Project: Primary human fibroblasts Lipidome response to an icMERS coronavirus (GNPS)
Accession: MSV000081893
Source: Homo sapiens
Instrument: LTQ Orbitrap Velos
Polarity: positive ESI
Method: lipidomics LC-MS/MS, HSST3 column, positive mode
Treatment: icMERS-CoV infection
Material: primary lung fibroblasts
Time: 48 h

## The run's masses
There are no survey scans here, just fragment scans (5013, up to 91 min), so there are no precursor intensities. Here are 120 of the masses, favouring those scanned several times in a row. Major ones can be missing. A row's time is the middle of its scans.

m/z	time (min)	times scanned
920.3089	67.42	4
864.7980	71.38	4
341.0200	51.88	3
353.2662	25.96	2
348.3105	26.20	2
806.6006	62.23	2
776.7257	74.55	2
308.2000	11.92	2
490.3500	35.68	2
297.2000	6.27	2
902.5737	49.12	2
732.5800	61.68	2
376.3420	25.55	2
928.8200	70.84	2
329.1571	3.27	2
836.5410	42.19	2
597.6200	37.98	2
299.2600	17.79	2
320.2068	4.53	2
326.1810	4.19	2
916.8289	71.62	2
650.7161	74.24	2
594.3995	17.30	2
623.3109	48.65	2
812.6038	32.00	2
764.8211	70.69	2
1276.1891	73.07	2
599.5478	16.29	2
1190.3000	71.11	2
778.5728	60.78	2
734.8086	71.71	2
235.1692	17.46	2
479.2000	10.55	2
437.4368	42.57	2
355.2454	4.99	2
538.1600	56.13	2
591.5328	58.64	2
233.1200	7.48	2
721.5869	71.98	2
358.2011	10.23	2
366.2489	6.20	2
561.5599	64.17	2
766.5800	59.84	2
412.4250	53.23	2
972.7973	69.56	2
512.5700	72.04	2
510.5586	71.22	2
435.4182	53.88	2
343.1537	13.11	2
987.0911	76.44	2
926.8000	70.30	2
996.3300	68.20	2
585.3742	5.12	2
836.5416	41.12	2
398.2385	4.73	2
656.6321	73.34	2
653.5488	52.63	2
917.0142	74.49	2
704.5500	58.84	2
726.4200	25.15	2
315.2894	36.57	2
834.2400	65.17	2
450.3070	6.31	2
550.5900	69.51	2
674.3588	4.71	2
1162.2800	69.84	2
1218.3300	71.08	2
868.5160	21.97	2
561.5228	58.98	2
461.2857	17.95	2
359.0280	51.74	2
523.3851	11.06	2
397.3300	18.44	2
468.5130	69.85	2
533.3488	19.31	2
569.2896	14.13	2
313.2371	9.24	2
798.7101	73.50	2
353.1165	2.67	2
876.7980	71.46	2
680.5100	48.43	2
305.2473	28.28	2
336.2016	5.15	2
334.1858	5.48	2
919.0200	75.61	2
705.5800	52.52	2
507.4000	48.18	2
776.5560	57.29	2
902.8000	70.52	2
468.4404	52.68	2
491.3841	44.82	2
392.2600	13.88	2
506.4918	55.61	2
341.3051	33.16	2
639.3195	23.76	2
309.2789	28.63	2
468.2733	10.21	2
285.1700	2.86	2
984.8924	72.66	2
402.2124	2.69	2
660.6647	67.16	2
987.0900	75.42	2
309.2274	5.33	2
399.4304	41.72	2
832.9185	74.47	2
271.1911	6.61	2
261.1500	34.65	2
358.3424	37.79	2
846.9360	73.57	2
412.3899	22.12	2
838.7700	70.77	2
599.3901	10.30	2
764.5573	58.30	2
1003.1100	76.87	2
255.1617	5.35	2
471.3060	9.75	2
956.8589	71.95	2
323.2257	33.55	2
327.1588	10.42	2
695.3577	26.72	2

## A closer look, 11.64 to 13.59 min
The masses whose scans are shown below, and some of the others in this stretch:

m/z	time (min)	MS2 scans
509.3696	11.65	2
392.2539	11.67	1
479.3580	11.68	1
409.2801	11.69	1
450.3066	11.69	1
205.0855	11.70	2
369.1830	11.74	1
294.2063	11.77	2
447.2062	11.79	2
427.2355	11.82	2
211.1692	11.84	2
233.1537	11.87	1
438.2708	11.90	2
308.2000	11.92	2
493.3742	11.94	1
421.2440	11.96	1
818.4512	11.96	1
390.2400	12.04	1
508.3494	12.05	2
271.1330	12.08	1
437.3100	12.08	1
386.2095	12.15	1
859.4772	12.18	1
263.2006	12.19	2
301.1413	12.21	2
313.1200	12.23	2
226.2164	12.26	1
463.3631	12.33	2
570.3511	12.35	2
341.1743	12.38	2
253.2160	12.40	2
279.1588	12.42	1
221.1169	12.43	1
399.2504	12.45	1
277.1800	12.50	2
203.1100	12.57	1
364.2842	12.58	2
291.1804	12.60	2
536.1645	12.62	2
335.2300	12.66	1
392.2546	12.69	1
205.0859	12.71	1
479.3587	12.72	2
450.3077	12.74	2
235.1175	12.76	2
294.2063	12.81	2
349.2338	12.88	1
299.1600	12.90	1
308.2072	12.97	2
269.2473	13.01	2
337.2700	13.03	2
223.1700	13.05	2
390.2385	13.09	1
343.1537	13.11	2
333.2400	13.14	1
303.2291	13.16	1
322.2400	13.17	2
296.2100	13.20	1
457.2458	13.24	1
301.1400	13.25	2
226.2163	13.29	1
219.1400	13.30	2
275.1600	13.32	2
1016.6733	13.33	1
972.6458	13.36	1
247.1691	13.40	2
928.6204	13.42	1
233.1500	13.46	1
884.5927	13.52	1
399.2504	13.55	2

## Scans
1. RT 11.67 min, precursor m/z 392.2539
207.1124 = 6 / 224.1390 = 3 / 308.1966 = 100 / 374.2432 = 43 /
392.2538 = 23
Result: C21H34N3O4+; most likely C21H33N3O4 as [M+H]+. No structure assigned. (p = 0.99).
Annotated peaks:
  207.1124 = C11H15N2O2+
  308.1966 = C16H26N3O3+
  374.2432 = C21H32N3O3+
  392.2538 = C21H34N3O4+ (precursor)
Candidates for C21H33N3O4 [M+H]+, with the chance of each:
  4% CC(C)(C)C(=O)Nc1cc(NC(=O)C(C)(C)C)c(O)c(NC(=O)C(C)(C)C)c1 (in silico)
  4% CC(C)CC(=O)Nc1cc(NC(=O)CC(C)C)c(O)c(NC(=O)CC(C)C)c1 (in silico)
  3% CCCCC(=O)Nc1cc(NC(=O)CCCC)c(O)c(NC(=O)CCCC)c1 (in silico)
  89% not listed

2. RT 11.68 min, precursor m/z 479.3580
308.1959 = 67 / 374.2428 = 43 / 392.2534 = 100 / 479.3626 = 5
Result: Candidate ion formulas, none certain: C26H47N4O4+ 0.08. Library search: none.

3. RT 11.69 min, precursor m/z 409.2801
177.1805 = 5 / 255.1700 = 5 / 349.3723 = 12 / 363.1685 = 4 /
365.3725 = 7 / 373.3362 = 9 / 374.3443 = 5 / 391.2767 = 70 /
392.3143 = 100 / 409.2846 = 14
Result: Composition C21H37N4O4+; not identified further. This ion alone may not settle the call. Much of the strong signal is not assigned to this ion.

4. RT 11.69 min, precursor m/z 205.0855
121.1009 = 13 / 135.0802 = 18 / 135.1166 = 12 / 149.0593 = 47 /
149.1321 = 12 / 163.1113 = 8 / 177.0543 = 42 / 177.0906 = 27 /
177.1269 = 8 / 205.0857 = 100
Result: Best ion formula, uncertain: C12H13O3+. (p = 0.62).
Annotated peaks:
  121.1009 = C9H13+
  135.0802 = C9H11O+
  149.0593 = C9H9O2+
  177.0543 = C10H9O3+
  177.0906 = C11H13O2+
  205.0857 = C12H13O3+ (precursor)

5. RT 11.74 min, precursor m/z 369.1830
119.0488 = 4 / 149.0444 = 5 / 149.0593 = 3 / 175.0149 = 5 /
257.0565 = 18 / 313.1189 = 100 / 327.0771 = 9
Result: Best ion formula, uncertain: C21H25N2O4+. (p = 0.73).
Annotated peaks:
  257.0565 = C13H9N2O4+
  313.1189 = C17H17N2O4+

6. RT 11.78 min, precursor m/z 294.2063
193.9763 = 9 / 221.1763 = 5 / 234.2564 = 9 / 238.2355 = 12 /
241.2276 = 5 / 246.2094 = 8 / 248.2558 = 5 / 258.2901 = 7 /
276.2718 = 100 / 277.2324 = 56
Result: Composition C17H28NO3+; not identified further. A better scan would help confirm this. Much of the strong signal is not assigned to this ion.

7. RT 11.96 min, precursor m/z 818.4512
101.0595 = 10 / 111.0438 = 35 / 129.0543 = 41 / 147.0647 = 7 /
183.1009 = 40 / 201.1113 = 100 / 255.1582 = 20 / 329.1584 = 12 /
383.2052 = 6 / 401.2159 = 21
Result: Tentatively O=C1CCCCC(=O)OCCCCOC(=O)CCCCC(=O)OCCCCOC(=O)CCCCC(=O)OCCCCOC(=O)CCCCC(=O)OCCCCO1 (C40H64O16, [M+NH4]+). (p = 0.61).
Annotated peaks:
  101.0595 = C5H9O2+
  111.0438 = C6H7O2+
  129.0543 = C6H9O3+
  147.0647 = C6H11O4+
  183.1009 = C10H15O3+
  201.1113 = C10H17O4+
  255.1582 = C14H23O4+
  329.1584 = C16H25O7+
  383.2052 = C20H31O7+
  401.2159 = C20H33O8+
Candidates for C40H64O16 [M+NH4]+, with the chance of each:
  61% O=C1CCCCC(=O)OCCCCOC(=O)CCCCC(=O)OCCCCOC(=O)CCCCC(=O)OCCCCOC(=O)CCCCC(=O)OCCCCO1
  39% not listed

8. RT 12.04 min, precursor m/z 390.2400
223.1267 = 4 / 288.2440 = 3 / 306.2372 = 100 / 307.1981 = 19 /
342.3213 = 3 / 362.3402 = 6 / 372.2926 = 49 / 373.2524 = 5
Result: Best ion formula, uncertain: C21H32N3O4+. A better scan would help confirm this. Much of the strong signal is not assigned to this ion.

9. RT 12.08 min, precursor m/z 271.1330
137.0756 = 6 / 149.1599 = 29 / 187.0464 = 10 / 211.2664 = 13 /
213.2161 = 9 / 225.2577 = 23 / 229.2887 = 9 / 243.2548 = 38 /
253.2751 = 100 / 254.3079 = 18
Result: Composition C17H19O3+; not identified further. A better scan would help confirm this. Much of the strong signal is not assigned to this ion.

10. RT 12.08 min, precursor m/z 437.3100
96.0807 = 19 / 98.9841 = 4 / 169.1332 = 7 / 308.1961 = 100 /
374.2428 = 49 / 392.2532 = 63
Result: Best ion formula, uncertain: C23H41N4O4+. (p = 0.54).
Annotated peaks:
  96.0807 = C6H10N+
  169.1332 = C9H17N2O+
  308.1961 = C16H26N3O3+
  374.2428 = C21H32N3O3+
  392.2532 = C21H34N3O4+

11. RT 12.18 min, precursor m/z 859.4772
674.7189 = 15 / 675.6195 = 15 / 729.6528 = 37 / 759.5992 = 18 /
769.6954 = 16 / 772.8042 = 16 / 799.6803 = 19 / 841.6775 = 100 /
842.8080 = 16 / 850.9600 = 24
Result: Best ion formula, uncertain: C42H71N2O16+. This ion alone may not settle the call. Much of the strong signal is not assigned to this ion.

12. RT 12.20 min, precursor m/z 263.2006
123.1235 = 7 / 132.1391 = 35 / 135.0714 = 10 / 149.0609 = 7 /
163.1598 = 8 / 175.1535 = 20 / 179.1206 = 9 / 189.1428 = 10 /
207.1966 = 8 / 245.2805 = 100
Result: Best ion formula, uncertain: C17H27O2+. A better scan would help confirm this. Much of the strong signal is not assigned to this ion.

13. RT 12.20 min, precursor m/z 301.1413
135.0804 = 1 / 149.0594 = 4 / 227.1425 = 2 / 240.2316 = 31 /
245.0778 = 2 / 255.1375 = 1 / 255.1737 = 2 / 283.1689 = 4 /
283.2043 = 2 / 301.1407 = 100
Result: Best ion formula, uncertain: C16H22NaO4+. This ion alone may not settle the call.

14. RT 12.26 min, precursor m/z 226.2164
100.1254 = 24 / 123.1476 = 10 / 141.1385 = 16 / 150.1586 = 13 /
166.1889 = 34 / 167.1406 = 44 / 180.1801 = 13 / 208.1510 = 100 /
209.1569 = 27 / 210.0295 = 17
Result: Formula: undetermined. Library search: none.

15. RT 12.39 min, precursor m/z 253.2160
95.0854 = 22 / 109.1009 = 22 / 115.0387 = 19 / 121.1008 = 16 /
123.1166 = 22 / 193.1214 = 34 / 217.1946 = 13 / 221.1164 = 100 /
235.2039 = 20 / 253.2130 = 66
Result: Mass differences fit 2 H2O to 217.1946. Fragments with one fitting formula: 123.1166 C9H15+, 121.1008 C9H13+, 109.1009 C8H13+, 95.0854 C7H11+. Formula: undetermined. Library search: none.

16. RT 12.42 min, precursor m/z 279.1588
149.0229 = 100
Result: Tentatively Dibutyl phthalate, CCCCOC(=O)c1ccccc1C(=O)OCCCC or a related isomer (C16H22O4, [M+H]+). (p = 0.52).
Annotated peaks:
  149.0229 = C8H5O3+

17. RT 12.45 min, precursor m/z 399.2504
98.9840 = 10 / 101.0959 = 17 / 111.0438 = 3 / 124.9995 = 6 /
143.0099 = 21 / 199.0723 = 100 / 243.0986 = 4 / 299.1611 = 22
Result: C18H39O7P, seen as [M+H]+. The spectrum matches Tri(butoxyethyl)phosphate, CCCCOCCOP(=O)(OCCOCCCC)OCCOCCCC (MSI level 2).
Annotated peaks:
  98.9840 = H4O4P+
  101.0959 = C6H13O+ (*CCOCCCC)
  124.9995 = C2H6O4P+
  143.0099 = C2H8O5P+
  199.0723 = C6H16O5P+
  243.0986 = C8H20O6P+
  299.1611 = C12H28O6P+ (*OP(=O)(OCCOCCCC)OCCOCCCC)

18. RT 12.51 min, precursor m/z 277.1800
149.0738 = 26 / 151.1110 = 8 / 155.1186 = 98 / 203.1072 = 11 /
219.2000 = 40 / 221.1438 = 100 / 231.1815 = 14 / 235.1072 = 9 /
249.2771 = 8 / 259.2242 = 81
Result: Composition C17H25O3+; not identified further. A better scan would help confirm this. Much of the strong signal is not assigned to this ion.

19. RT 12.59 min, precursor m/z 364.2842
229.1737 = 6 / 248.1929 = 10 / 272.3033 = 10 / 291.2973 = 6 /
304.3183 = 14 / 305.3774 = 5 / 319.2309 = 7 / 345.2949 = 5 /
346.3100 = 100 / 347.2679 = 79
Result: Best ion formula, uncertain: C22H38NO3+. A better scan would help confirm this. Much of the strong signal is not assigned to this ion.

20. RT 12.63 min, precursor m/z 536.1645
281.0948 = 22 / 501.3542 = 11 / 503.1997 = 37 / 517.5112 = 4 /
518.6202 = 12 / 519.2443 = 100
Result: Reads as siloxane background ion. A better scan would help confirm this. (p = 0.93)

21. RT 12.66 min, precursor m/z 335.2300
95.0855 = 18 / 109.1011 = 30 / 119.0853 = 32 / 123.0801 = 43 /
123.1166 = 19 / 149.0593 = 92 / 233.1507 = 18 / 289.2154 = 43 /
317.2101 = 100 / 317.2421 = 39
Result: Fragments with one fitting formula: 123.1166 C9H15+, 119.0853 C9H11+, 109.1011 C8H13+, 95.0855 C7H11+. Formula: undetermined. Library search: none.

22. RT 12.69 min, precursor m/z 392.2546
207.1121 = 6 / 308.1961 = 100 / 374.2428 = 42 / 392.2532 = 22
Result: C21H34N3O4+; most likely C21H33N3O4 as [M+H]+. No structure assigned. (p = 0.99).
Annotated peaks:
  207.1121 = C11H15N2O2+
  308.1961 = C16H26N3O3+
  374.2428 = C21H32N3O3+
  392.2532 = C21H34N3O4+ (precursor)
Candidates for C21H33N3O4 [M+H]+, with the chance of each:
  4% CC(C)(C)C(=O)Nc1cc(NC(=O)C(C)(C)C)c(O)c(NC(=O)C(C)(C)C)c1 (in silico)
  4% CC(C)CC(=O)Nc1cc(NC(=O)CC(C)C)c(O)c(NC(=O)CC(C)C)c1 (in silico)
  3% CCCCC(=O)Nc1cc(NC(=O)CCCC)c(O)c(NC(=O)CCCC)c1 (in silico)
  89% not listed

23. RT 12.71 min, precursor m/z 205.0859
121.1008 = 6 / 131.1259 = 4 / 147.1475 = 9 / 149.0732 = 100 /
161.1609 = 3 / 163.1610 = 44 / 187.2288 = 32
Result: Best ion formula, uncertain: C12H13O3+. A better scan would help confirm this. Much of the strong signal is not assigned to this ion.

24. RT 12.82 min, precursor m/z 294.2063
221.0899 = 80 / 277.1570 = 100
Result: Best ion formula, uncertain: C17H28NO3+. Much of the strong signal is not assigned to this ion.

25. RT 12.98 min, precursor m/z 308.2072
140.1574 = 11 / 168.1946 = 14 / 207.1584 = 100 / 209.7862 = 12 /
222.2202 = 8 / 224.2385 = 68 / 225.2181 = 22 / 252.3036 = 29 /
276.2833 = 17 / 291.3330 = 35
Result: Best ion formula, uncertain: C14H30NO6+. This ion alone may not settle the call.

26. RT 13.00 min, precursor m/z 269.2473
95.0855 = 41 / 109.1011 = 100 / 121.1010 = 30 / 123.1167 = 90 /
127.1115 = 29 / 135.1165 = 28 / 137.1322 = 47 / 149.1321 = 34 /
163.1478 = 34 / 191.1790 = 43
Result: C17H33O2+; most likely C17H32O2 as [M+H]+. No structure assigned. (p = 0.84).
Annotated peaks:
  95.0855 = C7H11+
  109.1011 = C8H13+
  121.1010 = C9H13+
  123.1167 = C9H15+
  127.1115 = C8H15O+
  135.1165 = C10H15+
  137.1322 = C10H17+
  191.1790 = C14H23+

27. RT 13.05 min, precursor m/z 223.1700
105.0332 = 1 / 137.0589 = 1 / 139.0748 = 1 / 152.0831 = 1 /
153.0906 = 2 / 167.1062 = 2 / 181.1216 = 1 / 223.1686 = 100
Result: C14H23O2+; most likely C14H22O2 as [M+H]+. No structure assigned. (p = 0.81).
Annotated peaks:
  105.0332 = C7H5O+
  137.0589 = C8H9O2+
  139.0748 = C8H11O2+
  153.0906 = C9H13O2+
  167.1062 = C10H15O2+
  181.1216 = C11H17O2+
  223.1686 = C14H23O2+ (precursor)

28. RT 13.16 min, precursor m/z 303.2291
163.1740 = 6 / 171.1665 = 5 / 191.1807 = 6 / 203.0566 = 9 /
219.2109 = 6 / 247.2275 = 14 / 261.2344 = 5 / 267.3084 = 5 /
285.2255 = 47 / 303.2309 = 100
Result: Composition C18H32NaO2+; not identified further. This ion alone may not settle the call.

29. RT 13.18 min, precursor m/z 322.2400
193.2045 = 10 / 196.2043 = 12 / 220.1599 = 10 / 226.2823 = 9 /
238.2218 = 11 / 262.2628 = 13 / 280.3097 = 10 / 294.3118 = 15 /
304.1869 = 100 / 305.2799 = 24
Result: Best ion formula, uncertain: C19H32NO3+. A better scan would help confirm this.

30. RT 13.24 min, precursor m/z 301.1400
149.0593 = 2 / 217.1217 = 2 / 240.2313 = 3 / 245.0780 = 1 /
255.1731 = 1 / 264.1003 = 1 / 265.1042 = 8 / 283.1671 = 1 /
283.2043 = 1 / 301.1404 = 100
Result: Composition C16H22NaO4+; not identified further. This ion alone may not settle the call.

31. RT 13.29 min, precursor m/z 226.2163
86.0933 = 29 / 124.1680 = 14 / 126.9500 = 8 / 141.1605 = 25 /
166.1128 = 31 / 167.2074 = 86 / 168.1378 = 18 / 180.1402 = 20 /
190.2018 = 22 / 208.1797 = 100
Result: Best ion formula, uncertain: C14H28NO+. Much of the strong signal is not assigned to this ion.

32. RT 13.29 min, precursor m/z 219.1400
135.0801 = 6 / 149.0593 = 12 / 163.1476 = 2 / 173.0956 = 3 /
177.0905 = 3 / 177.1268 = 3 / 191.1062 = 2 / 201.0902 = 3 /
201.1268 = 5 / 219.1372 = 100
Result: C14H19O2+; most likely C14H18O2 as [M+H]+. No structure assigned. (p = 0.73).
Annotated peaks:
  135.0801 = C9H11O+
  149.0593 = C9H9O2+
  163.1476 = C12H19+
  173.0956 = C12H13O+
  177.0905 = C11H13O2+
  177.1268 = C12H17O+
  191.1062 = C12H15O2+
  201.1268 = C14H17O+
  219.1372 = C14H19O2+ (precursor)

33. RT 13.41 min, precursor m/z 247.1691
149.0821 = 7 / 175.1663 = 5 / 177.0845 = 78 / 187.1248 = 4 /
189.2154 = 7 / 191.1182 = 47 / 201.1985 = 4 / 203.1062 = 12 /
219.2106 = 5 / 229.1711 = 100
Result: Composition C16H23O2+; not identified further. A better scan would help confirm this. Much of the strong signal is not assigned to this ion.

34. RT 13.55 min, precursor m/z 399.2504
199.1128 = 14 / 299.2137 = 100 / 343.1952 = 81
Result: Likely Tri(butoxyethyl)phosphate, CCCCOCCOP(=O)(OCCOCCCC)OCCOCCCC (C18H39O7P, [M+H]+). A better scan would help confirm this. (p = 0.80).
Annotated peaks:
  199.1128 = C14H15O+
Candidates for C18H39O7P [M+H]+, with the chance of each:
  80% Tri(butoxyethyl)phosphate, CCCCOCCOP(=O)(OCCOCCCC)OCCOCCCC
  20% not listed

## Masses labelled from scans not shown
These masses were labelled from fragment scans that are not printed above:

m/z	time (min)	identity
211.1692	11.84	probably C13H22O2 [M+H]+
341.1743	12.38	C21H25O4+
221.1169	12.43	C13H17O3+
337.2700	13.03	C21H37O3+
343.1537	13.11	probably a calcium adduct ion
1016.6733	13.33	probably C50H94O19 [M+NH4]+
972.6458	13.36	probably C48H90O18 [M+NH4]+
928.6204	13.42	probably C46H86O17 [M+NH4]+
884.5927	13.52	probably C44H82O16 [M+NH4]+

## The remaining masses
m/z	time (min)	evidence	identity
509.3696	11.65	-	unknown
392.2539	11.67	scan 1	probably C21H33N3O4 [M+H]+
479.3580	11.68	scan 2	unknown
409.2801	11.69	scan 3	probably C21H37N4O4+ (the spectrum may be mixed)
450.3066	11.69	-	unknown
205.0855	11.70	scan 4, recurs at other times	tentatively C12H13O3+ (perhaps background, or a peak's tail)
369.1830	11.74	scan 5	tentatively C21H25N2O4+
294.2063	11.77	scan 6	probably C17H28NO3+ (the spectrum may be mixed)
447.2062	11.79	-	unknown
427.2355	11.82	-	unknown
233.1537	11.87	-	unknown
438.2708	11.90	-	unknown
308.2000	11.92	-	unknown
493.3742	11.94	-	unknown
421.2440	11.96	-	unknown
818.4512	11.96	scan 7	tentatively O=C1CCCCC(=O)OCCCCOC(=O)CCCCC(=O)OCCCCOC(=O)CCCCC(=O)OCCCCOC(=O)CCCCC(=O)OCCCCO1, C40H64O16 [M+NH4]+, usually a lab contaminant
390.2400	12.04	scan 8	tentatively C21H32N3O4+ (the spectrum may be mixed)
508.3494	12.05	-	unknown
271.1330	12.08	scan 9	probably C17H19O3+ (the spectrum may be mixed)
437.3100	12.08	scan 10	tentatively C23H41N4O4+
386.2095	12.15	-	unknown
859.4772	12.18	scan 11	tentatively C42H71N2O16+ (the spectrum may be mixed)
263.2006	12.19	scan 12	tentatively C17H27O2+ (the spectrum may be mixed)
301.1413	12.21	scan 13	tentatively C16H22NaO4+
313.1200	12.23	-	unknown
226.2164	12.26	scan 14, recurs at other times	unknown (perhaps background, or a peak's tail)
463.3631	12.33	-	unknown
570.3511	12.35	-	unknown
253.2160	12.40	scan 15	unknown
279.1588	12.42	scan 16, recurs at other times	tentatively Dibutyl phthalate or an isomer, C16H22O4 [M+H]+, usually a lab contaminant (perhaps background, or a peak's tail)
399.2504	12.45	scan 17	putatively Tri(butoxyethyl)phosphate, C18H39O7P [M+H]+, usually a lab contaminant
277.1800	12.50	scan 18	probably C17H25O3+ (the spectrum may be mixed)
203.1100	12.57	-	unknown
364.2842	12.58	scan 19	tentatively C22H38NO3+ (the spectrum may be mixed)
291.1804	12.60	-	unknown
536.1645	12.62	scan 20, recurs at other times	probably a siloxane background ion (perhaps background, or a peak's tail)
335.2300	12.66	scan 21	unknown
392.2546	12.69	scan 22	probably C21H33N3O4 [M+H]+
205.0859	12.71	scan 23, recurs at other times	tentatively C12H13O3+ (the spectrum may be mixed) (perhaps background, or a peak's tail)
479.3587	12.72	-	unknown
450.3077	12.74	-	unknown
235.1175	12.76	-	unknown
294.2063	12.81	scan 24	tentatively C17H28NO3+ (the spectrum may be mixed)
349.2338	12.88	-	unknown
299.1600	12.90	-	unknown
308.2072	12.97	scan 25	tentatively C14H30NO6+
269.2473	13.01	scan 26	probably C17H32O2 [M+H]+
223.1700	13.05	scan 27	probably C14H22O2 [M+H]+
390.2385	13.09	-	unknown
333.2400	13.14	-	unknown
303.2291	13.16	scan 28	probably C18H32NaO2+
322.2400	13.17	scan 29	tentatively C19H32NO3+
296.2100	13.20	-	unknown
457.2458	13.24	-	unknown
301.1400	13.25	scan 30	probably C16H22NaO4+
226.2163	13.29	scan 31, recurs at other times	tentatively C14H28NO+ (the spectrum may be mixed) (perhaps background, or a peak's tail)
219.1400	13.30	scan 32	probably C14H18O2 [M+H]+
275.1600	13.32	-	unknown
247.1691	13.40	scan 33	probably C16H23O2+ (the spectrum may be mixed)
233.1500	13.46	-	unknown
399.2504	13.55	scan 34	likely Tri(butoxyethyl)phosphate, C18H39O7P [M+H]+, usually a lab contaminant